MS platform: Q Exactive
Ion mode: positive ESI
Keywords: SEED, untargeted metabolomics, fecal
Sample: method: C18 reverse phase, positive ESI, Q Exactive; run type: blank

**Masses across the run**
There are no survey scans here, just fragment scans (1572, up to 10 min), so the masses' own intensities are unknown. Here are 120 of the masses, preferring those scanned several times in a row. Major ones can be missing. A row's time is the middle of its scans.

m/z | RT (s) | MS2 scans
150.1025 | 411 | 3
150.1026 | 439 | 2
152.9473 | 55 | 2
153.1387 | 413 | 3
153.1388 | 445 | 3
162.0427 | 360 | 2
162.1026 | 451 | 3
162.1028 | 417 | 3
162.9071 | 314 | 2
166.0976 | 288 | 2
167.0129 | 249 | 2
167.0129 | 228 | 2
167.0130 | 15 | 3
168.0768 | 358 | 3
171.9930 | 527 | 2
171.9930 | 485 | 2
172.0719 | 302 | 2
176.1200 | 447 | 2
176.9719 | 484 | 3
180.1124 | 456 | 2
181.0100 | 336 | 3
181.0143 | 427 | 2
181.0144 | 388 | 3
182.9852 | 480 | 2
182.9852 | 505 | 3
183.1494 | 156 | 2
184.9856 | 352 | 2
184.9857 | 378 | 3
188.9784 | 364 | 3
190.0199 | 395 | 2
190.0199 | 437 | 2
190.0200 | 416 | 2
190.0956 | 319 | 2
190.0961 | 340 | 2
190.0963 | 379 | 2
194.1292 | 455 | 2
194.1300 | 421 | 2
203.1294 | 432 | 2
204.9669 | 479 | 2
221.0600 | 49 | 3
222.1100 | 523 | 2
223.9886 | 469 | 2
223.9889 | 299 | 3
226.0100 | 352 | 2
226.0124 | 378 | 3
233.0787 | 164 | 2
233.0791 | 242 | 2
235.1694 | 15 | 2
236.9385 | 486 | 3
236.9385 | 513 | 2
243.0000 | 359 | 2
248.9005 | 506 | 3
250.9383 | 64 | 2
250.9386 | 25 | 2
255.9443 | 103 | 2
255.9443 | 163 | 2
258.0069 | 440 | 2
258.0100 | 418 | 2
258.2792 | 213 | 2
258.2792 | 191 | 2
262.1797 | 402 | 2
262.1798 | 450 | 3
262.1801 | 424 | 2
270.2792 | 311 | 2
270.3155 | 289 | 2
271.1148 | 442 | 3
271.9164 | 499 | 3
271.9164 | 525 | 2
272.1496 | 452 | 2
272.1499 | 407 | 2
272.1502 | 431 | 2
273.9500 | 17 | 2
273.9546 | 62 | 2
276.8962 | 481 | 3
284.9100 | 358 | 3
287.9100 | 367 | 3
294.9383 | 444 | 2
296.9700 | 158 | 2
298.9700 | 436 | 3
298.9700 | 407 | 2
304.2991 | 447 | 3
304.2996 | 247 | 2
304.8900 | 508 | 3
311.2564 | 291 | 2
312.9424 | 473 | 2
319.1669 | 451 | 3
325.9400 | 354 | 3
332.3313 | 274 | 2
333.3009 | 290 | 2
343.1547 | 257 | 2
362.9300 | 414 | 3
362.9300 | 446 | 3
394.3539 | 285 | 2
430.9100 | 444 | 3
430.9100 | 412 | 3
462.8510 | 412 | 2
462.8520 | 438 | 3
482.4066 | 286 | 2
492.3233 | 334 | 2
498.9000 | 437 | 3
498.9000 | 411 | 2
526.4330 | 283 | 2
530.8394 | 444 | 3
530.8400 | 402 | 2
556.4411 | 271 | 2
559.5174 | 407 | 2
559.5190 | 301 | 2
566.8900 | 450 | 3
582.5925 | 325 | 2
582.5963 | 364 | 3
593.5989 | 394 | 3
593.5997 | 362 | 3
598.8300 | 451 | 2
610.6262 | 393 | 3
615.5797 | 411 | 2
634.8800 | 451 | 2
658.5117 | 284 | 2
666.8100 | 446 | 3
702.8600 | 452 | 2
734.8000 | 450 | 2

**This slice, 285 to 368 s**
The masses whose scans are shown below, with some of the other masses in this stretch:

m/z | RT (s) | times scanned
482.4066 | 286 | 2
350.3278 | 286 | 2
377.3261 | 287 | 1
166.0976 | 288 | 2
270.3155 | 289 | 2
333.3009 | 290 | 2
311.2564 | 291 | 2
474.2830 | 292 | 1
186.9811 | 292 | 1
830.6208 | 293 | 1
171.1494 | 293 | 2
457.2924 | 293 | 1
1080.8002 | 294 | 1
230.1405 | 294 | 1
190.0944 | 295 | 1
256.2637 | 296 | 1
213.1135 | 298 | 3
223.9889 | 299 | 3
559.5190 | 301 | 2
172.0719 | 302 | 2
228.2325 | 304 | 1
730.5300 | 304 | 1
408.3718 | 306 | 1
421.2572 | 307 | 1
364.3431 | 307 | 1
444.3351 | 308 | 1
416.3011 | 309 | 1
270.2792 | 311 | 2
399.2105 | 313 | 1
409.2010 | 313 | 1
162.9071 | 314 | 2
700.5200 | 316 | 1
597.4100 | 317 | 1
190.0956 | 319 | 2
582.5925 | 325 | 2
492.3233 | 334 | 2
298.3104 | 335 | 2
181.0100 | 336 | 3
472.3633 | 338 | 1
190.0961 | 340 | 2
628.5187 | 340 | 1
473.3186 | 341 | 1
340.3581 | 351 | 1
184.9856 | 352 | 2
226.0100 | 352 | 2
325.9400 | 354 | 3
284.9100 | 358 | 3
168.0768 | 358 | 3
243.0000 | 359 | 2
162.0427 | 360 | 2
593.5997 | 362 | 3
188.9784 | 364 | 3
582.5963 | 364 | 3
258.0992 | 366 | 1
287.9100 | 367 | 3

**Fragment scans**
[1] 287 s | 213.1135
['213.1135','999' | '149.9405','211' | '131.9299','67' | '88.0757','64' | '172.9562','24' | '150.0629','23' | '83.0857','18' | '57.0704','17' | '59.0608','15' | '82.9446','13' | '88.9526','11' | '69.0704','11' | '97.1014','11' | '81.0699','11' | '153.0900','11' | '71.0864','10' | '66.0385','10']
Ion formula probably C11H17O4+. This scan alone may not settle the call.

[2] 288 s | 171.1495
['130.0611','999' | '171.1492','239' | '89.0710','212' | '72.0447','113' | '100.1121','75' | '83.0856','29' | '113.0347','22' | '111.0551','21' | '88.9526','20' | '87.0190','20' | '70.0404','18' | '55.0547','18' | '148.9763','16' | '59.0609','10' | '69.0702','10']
Ion C9H19N2O+, likely [M+H]+ of C9H18N2O; structure open. Some main peaks are unassigned, so the spectrum may be mixed.

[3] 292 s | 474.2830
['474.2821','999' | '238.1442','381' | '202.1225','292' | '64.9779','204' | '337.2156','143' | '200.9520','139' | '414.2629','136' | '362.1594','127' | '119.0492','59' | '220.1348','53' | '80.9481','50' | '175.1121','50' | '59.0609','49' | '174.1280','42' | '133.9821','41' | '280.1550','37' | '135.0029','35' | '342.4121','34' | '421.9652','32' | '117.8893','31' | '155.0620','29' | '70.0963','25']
Losses from the precursor: C2H4O2 to 414.2629. Small ions: 174.1280 C12H16N+, 59.0609 C2H7N2+. No confident formula. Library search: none.

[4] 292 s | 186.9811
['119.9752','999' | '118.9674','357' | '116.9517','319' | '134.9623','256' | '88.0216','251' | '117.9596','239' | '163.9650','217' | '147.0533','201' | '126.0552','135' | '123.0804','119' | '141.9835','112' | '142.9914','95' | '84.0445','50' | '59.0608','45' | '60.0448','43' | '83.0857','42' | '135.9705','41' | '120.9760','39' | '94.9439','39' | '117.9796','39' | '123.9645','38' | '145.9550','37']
Likely inorganic or metal-containing ion.

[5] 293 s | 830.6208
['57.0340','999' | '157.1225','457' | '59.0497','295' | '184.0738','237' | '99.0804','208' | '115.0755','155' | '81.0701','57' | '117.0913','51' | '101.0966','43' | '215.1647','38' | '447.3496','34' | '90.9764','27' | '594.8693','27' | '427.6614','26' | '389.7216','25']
Ion C42H88NO14+, likely [M+NH4]+ of C42H84O14; structure open.
Peak formulas, by exact mass:
- m/z 57.0340 C3H5O+
- m/z 59.0497 C3H7O+
- m/z 81.0701 C6H9+
- m/z 99.0804 C6H11O+
- m/z 101.0966 C6H13O+
- m/z 115.0755 C6H11O2+
- m/z 117.0913 C6H13O2+
- m/z 157.1225 C9H17O2+
Candidates for C42H84O14 [M+NH4]+, with the chance of each:
- C=CCOC(C)COC(C)COC(C)COC(C)COC(C)COC(C)COC(C)COC(C)COC(C)COC(C)COC(C)COC(C)COC(C)CO (in silico) (0.15)
- C=CCOCC(C)OCC(C)OCC(C)OCC(C)OCC(C)OCC(C)OCC(C)OCC(C)OCC(C)OCC(C)OCC(C)OCC(C)OCC(C)O (in silico) (0.06)
- other (0.79)

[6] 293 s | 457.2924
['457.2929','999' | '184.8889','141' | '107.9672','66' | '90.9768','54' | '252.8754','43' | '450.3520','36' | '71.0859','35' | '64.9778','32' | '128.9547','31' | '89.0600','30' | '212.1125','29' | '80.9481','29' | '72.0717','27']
Small ions: 89.0600 C4H9O2+, 71.0859 C5H11+. No confident formula. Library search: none.

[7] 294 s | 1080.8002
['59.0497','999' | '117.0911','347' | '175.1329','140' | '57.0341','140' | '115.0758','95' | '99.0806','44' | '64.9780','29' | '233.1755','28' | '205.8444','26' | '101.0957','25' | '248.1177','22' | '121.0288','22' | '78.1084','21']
Tentatively CC(O)COC(C)COC(C)COC(C)COC(C)COC(C)COC(C)COC(C)COC(C)COC(C)COC(C)COC(C)COC(C)COC(C)COC(C)COC(C)COC(C)COC(C)CO (C54H110O19, [M+NH4]+). Class: Organooxygen compounds.
Peak formulas, by exact mass:
- m/z 57.0341 C3H5O+
- m/z 59.0497 C3H7O+
- m/z 99.0806 C6H11O+
- m/z 115.0758 C6H11O2+
- m/z 117.0911 C6H13O2+
- m/z 175.1329 C9H19O3+
Candidates for C54H110O19 [M+NH4]+, with the chance of each:
- CC(O)COC(C)COC(C)COC(C)COC(C)COC(C)COC(C)COC(C)COC(C)COC(C)COC(C)COC(C)COC(C)COC(C)COC(C)COC(C)COC(C)COC(C)CO (0.56)
- other (0.44)

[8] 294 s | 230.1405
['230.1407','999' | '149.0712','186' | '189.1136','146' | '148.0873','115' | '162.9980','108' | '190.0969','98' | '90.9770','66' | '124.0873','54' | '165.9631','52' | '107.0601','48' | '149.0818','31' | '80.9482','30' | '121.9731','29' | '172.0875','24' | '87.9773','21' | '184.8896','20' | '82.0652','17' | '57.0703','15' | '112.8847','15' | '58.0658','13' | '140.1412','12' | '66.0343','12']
Ion formula probably C12H16N5+.

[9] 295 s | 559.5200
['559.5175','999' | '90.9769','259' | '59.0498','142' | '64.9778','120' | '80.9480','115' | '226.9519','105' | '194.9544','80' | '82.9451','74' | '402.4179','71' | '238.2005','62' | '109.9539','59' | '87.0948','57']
Likely inorganic or metal-containing ion.

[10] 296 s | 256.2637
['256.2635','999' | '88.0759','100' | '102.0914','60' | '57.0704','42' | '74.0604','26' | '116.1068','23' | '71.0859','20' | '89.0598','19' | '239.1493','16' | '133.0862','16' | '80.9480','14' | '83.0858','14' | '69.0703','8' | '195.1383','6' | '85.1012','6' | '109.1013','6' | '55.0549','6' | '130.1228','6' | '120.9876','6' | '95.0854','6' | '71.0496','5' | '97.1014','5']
[M+H]+ of C16H33NO; probably Palmitamide, CCCCCCCCCCCCCCCC(N)=O or a near isomer.
Peak formulas, by exact mass:
- m/z 55.0549 C4H7+
- m/z 57.0704 C4H9+
- m/z 69.0703 C5H9+
- m/z 71.0496 C4H7O+
- m/z 71.0859 C5H11+
- m/z 74.0604 C3H8NO+
- m/z 83.0858 C6H11+
- m/z 85.1012 C6H13+
- m/z 88.0759 C4H10NO+
- m/z 95.0854 C7H11+
- m/z 97.1014 C7H13+
- m/z 102.0914 C5H12NO+
- m/z 109.1013 C8H13+
- m/z 116.1068 C6H14NO+
- m/z 130.1228 C7H16NO+
- m/z 256.2635 C16H34NO+ (precursor)

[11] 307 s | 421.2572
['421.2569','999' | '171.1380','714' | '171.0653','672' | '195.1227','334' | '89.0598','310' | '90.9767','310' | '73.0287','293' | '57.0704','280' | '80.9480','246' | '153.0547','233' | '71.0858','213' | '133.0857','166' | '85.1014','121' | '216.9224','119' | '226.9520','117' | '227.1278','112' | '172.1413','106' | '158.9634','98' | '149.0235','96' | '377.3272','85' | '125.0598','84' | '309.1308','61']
Small ions: 89.0598 C4H9O2+, 85.1014 C6H13+, 73.0287 C3H5O2+, 71.0858 C5H11+, 57.0704 C4H9+. Tentative formulas, best first: C24H37O6+, score 0.15. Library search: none.

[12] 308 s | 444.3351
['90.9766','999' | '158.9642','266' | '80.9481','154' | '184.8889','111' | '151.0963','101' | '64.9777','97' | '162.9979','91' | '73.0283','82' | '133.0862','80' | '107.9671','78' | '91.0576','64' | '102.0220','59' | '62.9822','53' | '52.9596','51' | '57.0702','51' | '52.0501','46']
Small ions: 133.0862 C6H13O3+, 73.0283 C3H5O2+, 57.0702 C4H9+. No confident formula. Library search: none.

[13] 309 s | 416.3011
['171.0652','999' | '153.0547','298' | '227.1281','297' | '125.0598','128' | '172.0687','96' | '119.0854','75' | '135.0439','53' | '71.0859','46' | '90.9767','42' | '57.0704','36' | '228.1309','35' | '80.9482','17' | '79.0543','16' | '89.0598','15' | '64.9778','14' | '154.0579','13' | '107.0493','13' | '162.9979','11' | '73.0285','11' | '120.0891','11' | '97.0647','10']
The ion is C22H42NO6+. Class: Carboxylic acids and derivatives.
Peak formulas, by exact mass:
- m/z 71.0859 C5H11+
- m/z 119.0854 C9H11+
- m/z 125.0598 C7H9O2+
- m/z 135.0439 C8H7O2+
- m/z 153.0547 C8H9O3+
- m/z 171.0652 C8H11O4+
- m/z 227.1281 C12H19O4+

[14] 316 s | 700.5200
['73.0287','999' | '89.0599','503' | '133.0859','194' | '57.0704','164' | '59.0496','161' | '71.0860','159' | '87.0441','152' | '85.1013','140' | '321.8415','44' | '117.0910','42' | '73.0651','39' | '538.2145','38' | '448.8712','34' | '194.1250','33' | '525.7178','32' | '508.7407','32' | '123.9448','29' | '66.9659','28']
Ion C35H74NO12+, likely [M+NH4]+ of C35H70O12; structure open.
Peak formulas, by exact mass:
- m/z 57.0704 C4H9+
- m/z 59.0496 C3H7O+
- m/z 71.0860 C5H11+
- m/z 73.0287 C3H5O2+
- m/z 85.1013 C6H13+
- m/z 87.0441 C4H7O2+
- m/z 89.0599 C4H9O2+
- m/z 117.0910 C6H13O2+
- m/z 133.0859 C6H13O3+
Candidates for C35H70O12 [M+NH4]+, with the chance of each:
- CCCCCCCCCCCCOCCOCCOCCOCCOCCOCCOCCOCCOCCOCCC(=O)OCC (0.10)
- CCCCCCCCCCCCCOCCOCCOCCOCCOCCOCCOCCOCCOCCOCCC(=O)OC (0.07)
- other (0.83)

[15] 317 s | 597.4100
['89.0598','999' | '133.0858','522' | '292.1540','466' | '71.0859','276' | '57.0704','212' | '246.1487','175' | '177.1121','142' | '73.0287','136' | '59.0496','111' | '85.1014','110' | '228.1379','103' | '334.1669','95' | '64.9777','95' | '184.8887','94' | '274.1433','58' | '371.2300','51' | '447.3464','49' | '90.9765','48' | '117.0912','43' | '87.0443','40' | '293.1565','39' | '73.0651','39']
Small ions: 89.0598 C4H9O2+, 85.1014 C6H13+, 73.0287 C3H5O2+, 71.0859 C5H11+, 59.0496 C3H7O+, 57.0704 C4H9+. Tentative formulas, best first: C32H57N2O8+, score 0.22. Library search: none.

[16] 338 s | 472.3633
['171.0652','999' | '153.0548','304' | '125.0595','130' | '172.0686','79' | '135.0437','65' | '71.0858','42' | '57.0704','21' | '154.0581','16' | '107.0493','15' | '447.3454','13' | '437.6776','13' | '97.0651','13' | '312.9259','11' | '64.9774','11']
Ion C26H50NO6+, likely [M+NH4]+ of C26H46O6; structure open.
Peak formulas, by exact mass:
- m/z 71.0858 C5H11+
- m/z 125.0595 C7H9O2+
- m/z 135.0437 C8H7O2+
- m/z 153.0548 C8H9O3+
- m/z 171.0652 C8H11O4+

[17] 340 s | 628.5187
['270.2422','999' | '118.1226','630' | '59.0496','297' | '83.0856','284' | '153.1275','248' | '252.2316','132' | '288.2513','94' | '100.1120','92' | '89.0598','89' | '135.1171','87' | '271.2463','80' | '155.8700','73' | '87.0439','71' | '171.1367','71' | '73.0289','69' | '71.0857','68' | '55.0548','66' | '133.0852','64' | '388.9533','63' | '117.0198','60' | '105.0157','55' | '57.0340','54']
Ion C36H70NO7+, likely [M+H]+ of C36H69NO7; structure open.
Peak formulas, by exact mass:
- m/z 55.0548 C4H7+
- m/z 57.0340 C3H5O+
- m/z 59.0496 C3H7O+
- m/z 71.0857 C5H11+
- m/z 73.0289 C3H5O2+
- m/z 83.0856 C6H11+
- m/z 87.0439 C4H7O2+
- m/z 100.1120 C6H14N+
- m/z 118.1226 C6H16NO+
- m/z 135.1171 C10H15+
- m/z 153.1275 C10H17O+
- m/z 252.2316 C16H30NO+
- m/z 270.2422 C16H32NO2+
Candidates for C36H69NO7 [M+H]+, with the chance of each:
- CCCCCCCC(O)CC(=O)OC(CCCCCCC)CC(=O)OC(CCCCCCC)CC(=O)NC(CO)CC(C)C (in silico) (0.16)
- other (0.84)

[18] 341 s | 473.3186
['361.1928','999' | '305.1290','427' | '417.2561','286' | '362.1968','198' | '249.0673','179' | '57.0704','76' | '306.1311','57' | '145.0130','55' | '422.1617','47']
Ion C29H46O3P+, likely [M+H]+ of C29H45O3P; structure open. Class: Benzene and substituted derivatives.
Peak formulas, by exact mass:
- m/z 57.0704 C4H9+
- m/z 249.0673 C13H14O3P+
- m/z 305.1290 C17H22O3P+
- m/z 361.1928 C21H30O3P+
- m/z 417.2561 C25H38O3P+ (loss of C4H8)
Candidates for C29H45O3P [M+H]+, with the chance of each:
- CC(C)(C)c1ccc(OP(C)(=O)Oc2ccc(C(C)(C)C)cc2C(C)(C)C)c(C(C)(C)C)c1 (0.25)
- bis(2,4-ditert-butylphenyl) methyl phosphite, COP(Oc1ccc(C(C)(C)C)cc1C(C)(C)C)Oc1ccc(C(C)(C)C)cc1C(C)(C)C (0.14)
- Cc1cc(C(C)(C)C)c(OP(O)Oc2ccc(C(C)(C)C)cc2C(C)(C)C)c(C(C)(C)C)c1 (0.11)
- other (0.50)

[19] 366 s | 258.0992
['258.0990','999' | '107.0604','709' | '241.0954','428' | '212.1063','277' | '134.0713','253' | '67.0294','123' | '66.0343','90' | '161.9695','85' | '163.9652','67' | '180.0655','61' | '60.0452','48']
Ion C12H12N5O2+, likely [M+H]+ of C12H11N5O2; structure open. Class: Benzene and substituted derivatives.
Peak formulas, by exact mass:
- m/z 60.0452 C2H6NO+
- m/z 66.0343 C4H4N+
- m/z 67.0294 C3H3N2+
- m/z 107.0604 C6H7N2+
- m/z 134.0713 C7H8N3+
- m/z 241.0954 C12H11N5O+•
- m/z 258.0990 C12H12N5O2+ (precursor)
Candidates for C12H11N5O2 [M+H]+, with the chance of each:
- (4,6-dimethylpyrimidin-2-yl)-(4-nitrophenyl)diazene, Cc1cc(C)nc(N=Nc2ccc([N+](=O)[O-])cc2)n1 (0.30)
- 4-[(4-nitrophenyl)diazenyl]benzene-1,3-diamine, Nc1ccc(N=Nc2ccc([N+](=O)[O-])cc2)c(N)c1 (0.07)
- Cc1cc(C)nc(N=Nc2ccccc2[N+](=O)[O-])n1 (in silico) (0.03)
- other (0.60)

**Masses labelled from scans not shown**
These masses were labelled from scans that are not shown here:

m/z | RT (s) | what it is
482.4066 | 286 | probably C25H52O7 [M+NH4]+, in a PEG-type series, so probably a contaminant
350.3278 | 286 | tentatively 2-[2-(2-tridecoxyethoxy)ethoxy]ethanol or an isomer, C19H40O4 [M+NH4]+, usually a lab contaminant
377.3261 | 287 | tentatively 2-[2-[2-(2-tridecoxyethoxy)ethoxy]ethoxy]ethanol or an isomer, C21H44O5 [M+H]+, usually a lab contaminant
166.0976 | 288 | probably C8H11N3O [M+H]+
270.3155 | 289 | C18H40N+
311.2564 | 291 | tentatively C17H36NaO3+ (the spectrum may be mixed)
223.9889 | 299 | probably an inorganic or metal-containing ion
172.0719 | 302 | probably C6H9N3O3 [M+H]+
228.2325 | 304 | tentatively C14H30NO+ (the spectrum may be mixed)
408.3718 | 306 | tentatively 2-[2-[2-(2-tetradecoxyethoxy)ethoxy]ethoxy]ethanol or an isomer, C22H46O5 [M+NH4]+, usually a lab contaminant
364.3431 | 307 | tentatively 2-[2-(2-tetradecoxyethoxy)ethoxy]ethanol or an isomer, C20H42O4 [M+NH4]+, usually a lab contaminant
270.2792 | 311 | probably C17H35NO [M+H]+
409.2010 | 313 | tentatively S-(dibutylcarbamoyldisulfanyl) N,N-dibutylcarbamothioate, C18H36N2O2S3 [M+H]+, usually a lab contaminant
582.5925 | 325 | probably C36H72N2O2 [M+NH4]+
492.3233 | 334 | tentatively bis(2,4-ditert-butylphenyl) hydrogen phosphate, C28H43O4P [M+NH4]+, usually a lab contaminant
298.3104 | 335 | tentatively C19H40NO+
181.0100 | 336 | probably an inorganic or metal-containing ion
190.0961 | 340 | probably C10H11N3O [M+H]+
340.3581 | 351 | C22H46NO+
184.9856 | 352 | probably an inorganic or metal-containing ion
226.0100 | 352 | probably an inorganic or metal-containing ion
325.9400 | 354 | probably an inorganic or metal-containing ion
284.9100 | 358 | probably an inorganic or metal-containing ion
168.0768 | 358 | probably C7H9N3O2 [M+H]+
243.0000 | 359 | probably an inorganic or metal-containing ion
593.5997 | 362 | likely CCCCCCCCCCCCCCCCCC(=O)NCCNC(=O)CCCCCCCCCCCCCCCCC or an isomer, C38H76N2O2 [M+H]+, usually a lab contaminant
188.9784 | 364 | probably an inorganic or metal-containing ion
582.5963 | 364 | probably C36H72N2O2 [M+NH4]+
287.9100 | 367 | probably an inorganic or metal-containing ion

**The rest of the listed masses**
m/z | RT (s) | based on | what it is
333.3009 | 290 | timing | probably [M+H]+ of the molecule that gives 350.3278 (tentatively 2-[2-(2-tridecoxyethoxy)ethoxy]ethanol or an isomer), usually a lab contaminant
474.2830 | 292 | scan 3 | not assigned
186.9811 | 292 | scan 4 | probably an inorganic or metal-containing ion
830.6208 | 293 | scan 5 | probably C42H84O14 [M+NH4]+
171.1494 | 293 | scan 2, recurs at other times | probably C9H18N2O [M+H]+ (the spectrum may be mixed) (perhaps background, or a peak's tail)
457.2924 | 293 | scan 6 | not assigned
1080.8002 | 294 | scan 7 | tentatively CC(O)COC(C)COC(C)COC(C)COC(C)COC(C)COC(C)COC(C)COC(C)COC(C)COC(C)COC(C)COC(C)COC(C)COC(C)COC(C)COC(C)COC(C)CO, C54H110O19 [M+NH4]+, usually a lab contaminant
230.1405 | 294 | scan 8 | tentatively C12H16N5+
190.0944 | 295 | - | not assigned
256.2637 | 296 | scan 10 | likely Palmitamide or an isomer, C16H33NO [M+H]+, usually a lab contaminant
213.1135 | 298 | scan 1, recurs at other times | tentatively C11H17O4+ (perhaps background, or a peak's tail)
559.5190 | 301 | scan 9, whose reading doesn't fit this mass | not assigned
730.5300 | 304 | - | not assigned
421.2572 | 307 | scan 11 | not assigned
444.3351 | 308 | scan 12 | not assigned
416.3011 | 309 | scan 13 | C22H42NO6+
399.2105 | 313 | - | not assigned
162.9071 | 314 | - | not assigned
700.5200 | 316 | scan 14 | probably C35H70O12 [M+NH4]+
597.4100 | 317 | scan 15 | not assigned
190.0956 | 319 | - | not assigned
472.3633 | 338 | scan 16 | probably C26H46O6 [M+NH4]+
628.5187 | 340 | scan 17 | probably C36H69NO7 [M+H]+
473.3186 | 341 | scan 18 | probably C29H45O3P [M+H]+
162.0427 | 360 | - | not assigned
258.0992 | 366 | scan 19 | probably C12H11N5O2 [M+H]+

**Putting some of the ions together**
- At 286 s, 2 masses probably come from one molecule, tentatively 2-[2-(2-tridecoxyethoxy)ethoxy]ethanol or an isomer (C19H40O4), usually a lab contaminant: 350.3278 [M+NH4]+ and 333.3009 [M+H]+.